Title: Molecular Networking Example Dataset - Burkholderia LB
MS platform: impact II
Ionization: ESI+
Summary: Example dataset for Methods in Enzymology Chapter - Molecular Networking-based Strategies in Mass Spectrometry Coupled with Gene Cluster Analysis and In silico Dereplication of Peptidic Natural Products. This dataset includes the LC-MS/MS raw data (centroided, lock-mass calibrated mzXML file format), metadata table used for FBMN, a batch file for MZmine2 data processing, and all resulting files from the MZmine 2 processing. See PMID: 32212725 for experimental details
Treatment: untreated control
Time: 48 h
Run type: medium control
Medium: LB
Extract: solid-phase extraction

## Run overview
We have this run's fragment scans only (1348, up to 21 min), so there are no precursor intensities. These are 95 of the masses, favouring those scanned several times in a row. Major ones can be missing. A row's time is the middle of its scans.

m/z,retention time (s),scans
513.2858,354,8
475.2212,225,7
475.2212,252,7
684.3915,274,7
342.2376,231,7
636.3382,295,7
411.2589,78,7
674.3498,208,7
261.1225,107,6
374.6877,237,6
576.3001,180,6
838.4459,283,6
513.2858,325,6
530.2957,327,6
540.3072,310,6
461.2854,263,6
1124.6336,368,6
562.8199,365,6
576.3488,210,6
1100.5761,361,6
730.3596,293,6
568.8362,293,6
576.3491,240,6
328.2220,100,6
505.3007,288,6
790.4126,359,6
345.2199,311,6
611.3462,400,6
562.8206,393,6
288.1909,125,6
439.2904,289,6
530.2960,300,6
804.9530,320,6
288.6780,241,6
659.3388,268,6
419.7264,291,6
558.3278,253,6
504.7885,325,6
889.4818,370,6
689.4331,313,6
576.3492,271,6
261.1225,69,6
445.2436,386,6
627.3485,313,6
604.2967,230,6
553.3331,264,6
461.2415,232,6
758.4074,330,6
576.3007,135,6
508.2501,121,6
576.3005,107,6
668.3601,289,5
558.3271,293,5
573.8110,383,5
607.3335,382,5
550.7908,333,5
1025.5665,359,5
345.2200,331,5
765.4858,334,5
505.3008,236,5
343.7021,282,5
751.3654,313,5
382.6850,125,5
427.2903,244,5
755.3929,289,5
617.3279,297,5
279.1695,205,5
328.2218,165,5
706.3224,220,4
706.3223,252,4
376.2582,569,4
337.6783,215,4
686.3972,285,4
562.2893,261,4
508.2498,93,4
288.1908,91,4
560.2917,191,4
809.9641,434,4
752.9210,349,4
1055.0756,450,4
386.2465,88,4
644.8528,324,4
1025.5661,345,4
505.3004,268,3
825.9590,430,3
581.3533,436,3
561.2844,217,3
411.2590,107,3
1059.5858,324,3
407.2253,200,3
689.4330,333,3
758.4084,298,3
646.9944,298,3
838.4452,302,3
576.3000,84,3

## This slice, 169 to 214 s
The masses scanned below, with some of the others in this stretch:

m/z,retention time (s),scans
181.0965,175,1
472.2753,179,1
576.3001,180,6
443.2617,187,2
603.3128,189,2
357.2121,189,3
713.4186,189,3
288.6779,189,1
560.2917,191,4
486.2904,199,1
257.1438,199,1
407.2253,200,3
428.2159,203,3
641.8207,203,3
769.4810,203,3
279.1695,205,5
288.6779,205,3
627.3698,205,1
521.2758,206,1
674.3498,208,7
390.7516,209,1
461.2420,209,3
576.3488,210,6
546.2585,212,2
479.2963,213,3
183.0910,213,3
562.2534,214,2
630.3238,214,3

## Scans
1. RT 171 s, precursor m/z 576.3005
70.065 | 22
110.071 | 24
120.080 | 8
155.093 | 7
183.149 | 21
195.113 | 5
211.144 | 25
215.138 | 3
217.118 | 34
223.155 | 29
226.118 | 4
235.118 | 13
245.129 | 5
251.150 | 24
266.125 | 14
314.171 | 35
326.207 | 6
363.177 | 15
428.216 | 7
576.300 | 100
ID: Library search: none. Candidate ion formulas, none certain: C28H42N5O8+, score 0.21. Fragments with one fitting formula: 120.080 C8H10N+, 110.071 C5H8N3+, 70.065 C4H8N+.

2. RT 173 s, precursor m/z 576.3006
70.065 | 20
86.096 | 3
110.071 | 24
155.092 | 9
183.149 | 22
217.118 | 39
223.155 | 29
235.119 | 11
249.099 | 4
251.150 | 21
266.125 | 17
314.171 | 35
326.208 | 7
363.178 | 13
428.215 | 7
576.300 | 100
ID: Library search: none. Formula: undetermined. Fragments with one fitting formula: 155.092 C6H11N4O+, 110.071 C5H8N3+, 86.096 C5H12N+, 70.065 C4H8N+.

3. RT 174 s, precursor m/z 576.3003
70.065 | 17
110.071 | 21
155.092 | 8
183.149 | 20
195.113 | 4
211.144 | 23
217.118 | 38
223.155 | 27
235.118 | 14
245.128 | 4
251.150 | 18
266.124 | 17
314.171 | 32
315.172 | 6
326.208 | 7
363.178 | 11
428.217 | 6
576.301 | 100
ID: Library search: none. Formula: undetermined. Fragments with one fitting formula: 155.092 C6H11N4O+, 110.071 C5H8N3+, 70.065 C4H8N+.

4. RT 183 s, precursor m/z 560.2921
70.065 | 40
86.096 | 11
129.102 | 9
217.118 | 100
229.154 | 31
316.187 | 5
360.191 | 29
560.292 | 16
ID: Best ion formula, uncertain: C24H42N5O10+. (p = 0.66).
Assigned peaks:
  70.065: C4H8N+
  86.096: C5H12N+
  129.102: C6H13N2O+
  217.118: C9H17N2O4+
  229.154: C11H21N2O3+
  316.187: C14H26N3O5+
  360.191: C21H28O5+•
  560.292: C24H42N5O10+ precursor

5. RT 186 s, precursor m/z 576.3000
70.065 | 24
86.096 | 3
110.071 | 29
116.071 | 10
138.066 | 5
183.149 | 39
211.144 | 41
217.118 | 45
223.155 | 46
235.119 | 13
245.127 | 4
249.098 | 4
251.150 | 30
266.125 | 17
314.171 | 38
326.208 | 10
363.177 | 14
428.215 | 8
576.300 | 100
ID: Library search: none. Formula: undetermined. Fragments with one fitting formula: 138.066 C6H8N3O+, 116.071 C5H10NO2+, 110.071 C5H8N3+, 86.096 C5H12N+, 70.065 C4H8N+.

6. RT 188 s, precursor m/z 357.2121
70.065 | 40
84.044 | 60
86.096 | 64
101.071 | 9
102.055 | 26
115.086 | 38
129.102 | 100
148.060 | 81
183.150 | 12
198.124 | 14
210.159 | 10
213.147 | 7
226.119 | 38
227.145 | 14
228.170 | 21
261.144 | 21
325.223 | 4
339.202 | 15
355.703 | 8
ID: Ion C16H29N4O5+, likely [M+H]+ of C16H28N4O5; structure open. (p = 0.84).
Assigned peaks:
  70.065: C4H8N+
  84.044: C4H6NO+
  86.096: C5H12N+
  101.071: C4H9N2O+
  102.055: C4H8NO2+
  115.086: C5H11N2O+
  129.102: C6H13N2O+
  148.060: C5H10NO4+
  198.124: C9H16N3O2+ (loss of C7H13NO3)
  210.159: C11H20N3O+ (loss of C5H9NO4)
  213.147: C12H21O3+ (loss of C4H8N4O2)
  226.119: C10H16N3O3+ (loss of C6H13NO2)
  228.170: C11H22N3O2+ (loss of C5H7NO3)
  261.144: C11H21N2O5+ (loss of C5H8N2)
  339.202: C16H27N4O4+ (loss of H2O)

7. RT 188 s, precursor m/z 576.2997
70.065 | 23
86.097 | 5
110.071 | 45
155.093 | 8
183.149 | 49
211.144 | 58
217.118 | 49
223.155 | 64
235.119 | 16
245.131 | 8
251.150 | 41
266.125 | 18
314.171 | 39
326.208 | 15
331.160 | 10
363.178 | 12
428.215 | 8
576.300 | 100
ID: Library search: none. Formula: undetermined. Fragments with one fitting formula: 155.093 C6H11N4O+, 110.071 C5H8N3+, 70.065 C4H8N+.

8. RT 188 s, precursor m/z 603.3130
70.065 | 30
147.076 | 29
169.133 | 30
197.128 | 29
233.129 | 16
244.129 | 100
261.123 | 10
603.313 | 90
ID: [M+H]+ of C29H42N6O8; probably CC(C)C(N)C(=O)N1CCCC1C(=O)NC(Cc1ccc(O)cc1)C(=O)N1CCCC1C(=O)NC(CCC(N)=O)C(=O)O or a near isomer. (p = 0.78). Likely class: Polypeptides.
Assigned peaks:
  70.065: C4H8N+
  147.076: C5H11N2O3+
  169.133: C9H17N2O+
  197.128: C10H17N2O2+
  233.129: C13H17N2O2+
  244.129: C10H18N3O4+
  261.123: C14H17N2O3+
  603.313: C29H43N6O8+ precursor

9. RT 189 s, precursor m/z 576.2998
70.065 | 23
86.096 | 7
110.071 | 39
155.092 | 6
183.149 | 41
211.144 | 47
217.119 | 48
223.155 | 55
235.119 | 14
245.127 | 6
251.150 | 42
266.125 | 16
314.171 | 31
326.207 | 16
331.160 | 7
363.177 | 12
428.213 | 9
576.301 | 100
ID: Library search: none. Formula: undetermined. Fragments with one fitting formula: 155.092 C6H11N4O+, 110.071 C5H8N3+, 86.096 C5H12N+, 70.065 C4H8N+.

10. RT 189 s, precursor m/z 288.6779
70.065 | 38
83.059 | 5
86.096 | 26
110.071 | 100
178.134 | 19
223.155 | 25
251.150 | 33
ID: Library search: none. Formula: undetermined. Fragments with one fitting formula: 86.096 C5H12N+, 70.065 C4H8N+.

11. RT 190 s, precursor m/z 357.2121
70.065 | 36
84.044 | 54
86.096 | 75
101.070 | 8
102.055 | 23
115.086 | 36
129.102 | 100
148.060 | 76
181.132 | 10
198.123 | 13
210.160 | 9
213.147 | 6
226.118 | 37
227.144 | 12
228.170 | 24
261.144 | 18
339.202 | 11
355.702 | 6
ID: Ion C16H29N4O5+, likely [M+H]+ of C16H28N4O5; structure open. (p = 0.83).
Assigned peaks:
  70.065: C4H8N+
  84.044: C4H6NO+
  86.096: C5H12N+
  101.070: C4H9N2O+
  102.055: C4H8NO2+
  115.086: C5H11N2O+
  129.102: C6H13N2O+
  148.060: C5H10NO4+
  198.123: C9H16N3O2+ (loss of C7H13NO3)
  210.160: C11H20N3O+ (loss of C5H9NO4)
  226.118: C10H16N3O3+ (loss of C6H13NO2)
  228.170: C11H22N3O2+ (loss of C5H7NO3)
  261.144: C11H21N2O5+ (loss of C5H8N2)
  339.202: C16H27N4O4+ (loss of H2O)

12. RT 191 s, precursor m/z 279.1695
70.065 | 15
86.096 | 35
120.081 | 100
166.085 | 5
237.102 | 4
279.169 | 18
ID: Tentatively H-Phe-Leu-OH, CC(C)CC(NC(=O)C(N)Cc1ccccc1)C(=O)O or a related isomer (C15H22N2O3, [M+H]+). (p = 0.54). Likely class: Carboxylic acids and derivatives.
Assigned peaks:
  70.065: C4H8N+
  86.096: C5H12N+ (loss of C10H11NO3)
  120.081: C8H10N+ (loss of C7H13NO3)
  166.085: C9H12NO2+ (loss of C6H11NO)
  279.169: C15H23N2O3+ precursor

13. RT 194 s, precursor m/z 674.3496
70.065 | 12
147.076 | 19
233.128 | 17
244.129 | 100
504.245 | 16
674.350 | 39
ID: Tentatively CC(N)C(=O)NC(C(=O)N1CCCC1C(=O)NC(Cc1ccc(O)cc1)C(=O)N1CCCC1C(=O)NC(CCC(N)=O)C(=O)O)C(C)C or a related isomer (C32H47N7O9, [M+H]+). (p = 0.50).
Assigned peaks:
  70.065: C4H8N+
  147.076: C5H11N2O3+
  233.128: C13H17N2O2+
  244.129: C10H18N3O4+
  504.245: C24H34N5O7+ (loss of C8H14N2O2)
  674.350: C32H48N7O9+ precursor

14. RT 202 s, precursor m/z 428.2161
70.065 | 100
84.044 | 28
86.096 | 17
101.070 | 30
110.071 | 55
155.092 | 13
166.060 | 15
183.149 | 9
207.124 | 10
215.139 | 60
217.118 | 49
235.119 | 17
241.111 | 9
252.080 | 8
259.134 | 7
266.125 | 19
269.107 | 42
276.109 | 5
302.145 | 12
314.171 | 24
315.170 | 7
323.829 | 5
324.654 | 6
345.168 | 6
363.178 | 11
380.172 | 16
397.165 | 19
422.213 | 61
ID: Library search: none. Formula: undetermined. Fragments with one fitting formula: 155.092 C6H11N4O+, 110.071 C5H8N3+, 101.070 C4H9N2O+, 86.096 C5H12N+, 84.044 C4H6NO+, 70.065 C4H8N+.

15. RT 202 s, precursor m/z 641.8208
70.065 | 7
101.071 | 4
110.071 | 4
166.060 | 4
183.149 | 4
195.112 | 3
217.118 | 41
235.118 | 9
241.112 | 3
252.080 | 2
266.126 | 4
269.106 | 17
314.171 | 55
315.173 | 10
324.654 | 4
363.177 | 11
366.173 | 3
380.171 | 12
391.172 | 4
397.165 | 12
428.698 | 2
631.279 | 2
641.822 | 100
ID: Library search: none. Formula: undetermined. Fragments with one fitting formula: 110.071 C5H8N3+, 101.071 C4H9N2O+, 70.065 C4H8N+.

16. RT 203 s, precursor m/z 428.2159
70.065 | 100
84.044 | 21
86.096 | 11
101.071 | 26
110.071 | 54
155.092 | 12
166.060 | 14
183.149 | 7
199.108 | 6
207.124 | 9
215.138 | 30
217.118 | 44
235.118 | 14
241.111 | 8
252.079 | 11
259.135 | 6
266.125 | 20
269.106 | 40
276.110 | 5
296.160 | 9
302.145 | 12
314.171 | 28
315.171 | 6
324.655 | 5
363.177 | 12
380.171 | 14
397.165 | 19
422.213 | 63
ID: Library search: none. Formula: undetermined. Fragments with one fitting formula: 155.092 C6H11N4O+, 110.071 C5H8N3+, 101.071 C4H9N2O+, 86.096 C5H12N+, 84.044 C4H6NO+, 70.065 C4H8N+.

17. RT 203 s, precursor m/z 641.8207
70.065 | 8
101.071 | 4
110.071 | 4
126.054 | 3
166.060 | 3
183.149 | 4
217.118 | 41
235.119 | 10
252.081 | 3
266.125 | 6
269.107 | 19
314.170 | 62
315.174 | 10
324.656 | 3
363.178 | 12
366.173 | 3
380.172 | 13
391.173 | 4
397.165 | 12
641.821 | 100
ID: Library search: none. Formula: undetermined. Fragments with one fitting formula: 110.071 C5H8N3+, 101.071 C4H9N2O+, 70.065 C4H8N+.

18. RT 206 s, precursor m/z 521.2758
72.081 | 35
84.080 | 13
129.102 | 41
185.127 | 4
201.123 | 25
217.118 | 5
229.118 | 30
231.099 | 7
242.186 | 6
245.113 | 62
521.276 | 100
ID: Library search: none. Formula: undetermined. Fragments with one fitting formula: 129.102 C6H13N2O+, 84.080 C5H10N+, 72.081 C4H10N+.

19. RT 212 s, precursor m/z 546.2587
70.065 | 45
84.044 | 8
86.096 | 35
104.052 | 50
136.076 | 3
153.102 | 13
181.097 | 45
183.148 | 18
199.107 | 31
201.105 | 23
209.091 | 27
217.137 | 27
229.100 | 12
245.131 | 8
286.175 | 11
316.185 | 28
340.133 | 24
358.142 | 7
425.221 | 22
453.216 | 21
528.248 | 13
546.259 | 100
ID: Ion C23H40N5O8S+, likely [M+H]+ of C23H39N5O8S; structure open. (p = 0.90).
Assigned peaks:
  70.065: C4H8N+
  84.044: C4H6NO+
  86.096: C5H12N+
  104.052: C4H10NS+
  136.076: C8H10NO+
  153.102: C8H13N2O+
  181.097: C9H13N2O2+
  199.107: C9H15N2O3+
  201.105: C9H17N2OS+
  209.091: C10H13N2O3+
  217.137: C10H21N2OS+
  286.175: C13H24N3O4+
  340.133: C15H22N3O4S+
  358.142: C15H24N3O5S+ (loss of C8H16N2O3)
  453.216: C21H33N4O5S+ (loss of C2H7NO3)
  528.248: C23H38N5O7S+ (loss of H2O)
  546.259: C23H40N5O8S+ precursor

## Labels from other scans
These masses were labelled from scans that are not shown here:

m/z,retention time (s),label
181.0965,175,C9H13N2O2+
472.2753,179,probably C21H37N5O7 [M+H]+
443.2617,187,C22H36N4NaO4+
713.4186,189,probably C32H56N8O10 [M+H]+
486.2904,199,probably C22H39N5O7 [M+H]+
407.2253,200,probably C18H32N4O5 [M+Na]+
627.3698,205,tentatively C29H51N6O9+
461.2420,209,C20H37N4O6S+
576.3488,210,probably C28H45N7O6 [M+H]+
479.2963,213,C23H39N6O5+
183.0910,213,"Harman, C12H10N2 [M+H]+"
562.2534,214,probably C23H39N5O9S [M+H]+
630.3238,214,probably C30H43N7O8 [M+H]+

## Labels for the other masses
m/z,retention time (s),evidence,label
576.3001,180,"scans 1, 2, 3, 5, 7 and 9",unknown
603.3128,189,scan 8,"likely CC(C)C(N)C(=O)N1CCCC1C(=O)NC(Cc1ccc(O)cc1)C(=O)N1CCCC1C(=O)NC(CCC(N)=O)C(=O)O or an isomer, C29H42N6O8 [M+H]+"
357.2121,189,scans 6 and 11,probably C16H28N4O5 [M+H]+
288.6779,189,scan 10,unknown
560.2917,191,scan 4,tentatively C24H42N5O10+
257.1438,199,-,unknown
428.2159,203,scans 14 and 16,unknown
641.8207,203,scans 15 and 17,unknown
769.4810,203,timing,probably [2M+H]+ of the molecule that gives 407.2253 (C18H32N4O5)
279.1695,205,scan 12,"tentatively H-Phe-Leu-OH or an isomer, C15H22N2O3 [M+H]+"
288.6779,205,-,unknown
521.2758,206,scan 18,unknown
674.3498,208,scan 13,"tentatively CC(N)C(=O)NC(C(=O)N1CCCC1C(=O)NC(Cc1ccc(O)cc1)C(=O)N1CCCC1C(=O)NC(CCC(N)=O)C(=O)O)C(C)C or an isomer, C32H47N7O9 [M+H]+"
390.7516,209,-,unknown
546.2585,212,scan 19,probably C23H39N5O8S [M+H]+

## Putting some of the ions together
- At 200 s, 2 masses probably come from one molecule, C18H32N4O5: 407.2253 [M+Na]+ and 769.4810 [2M+H]+.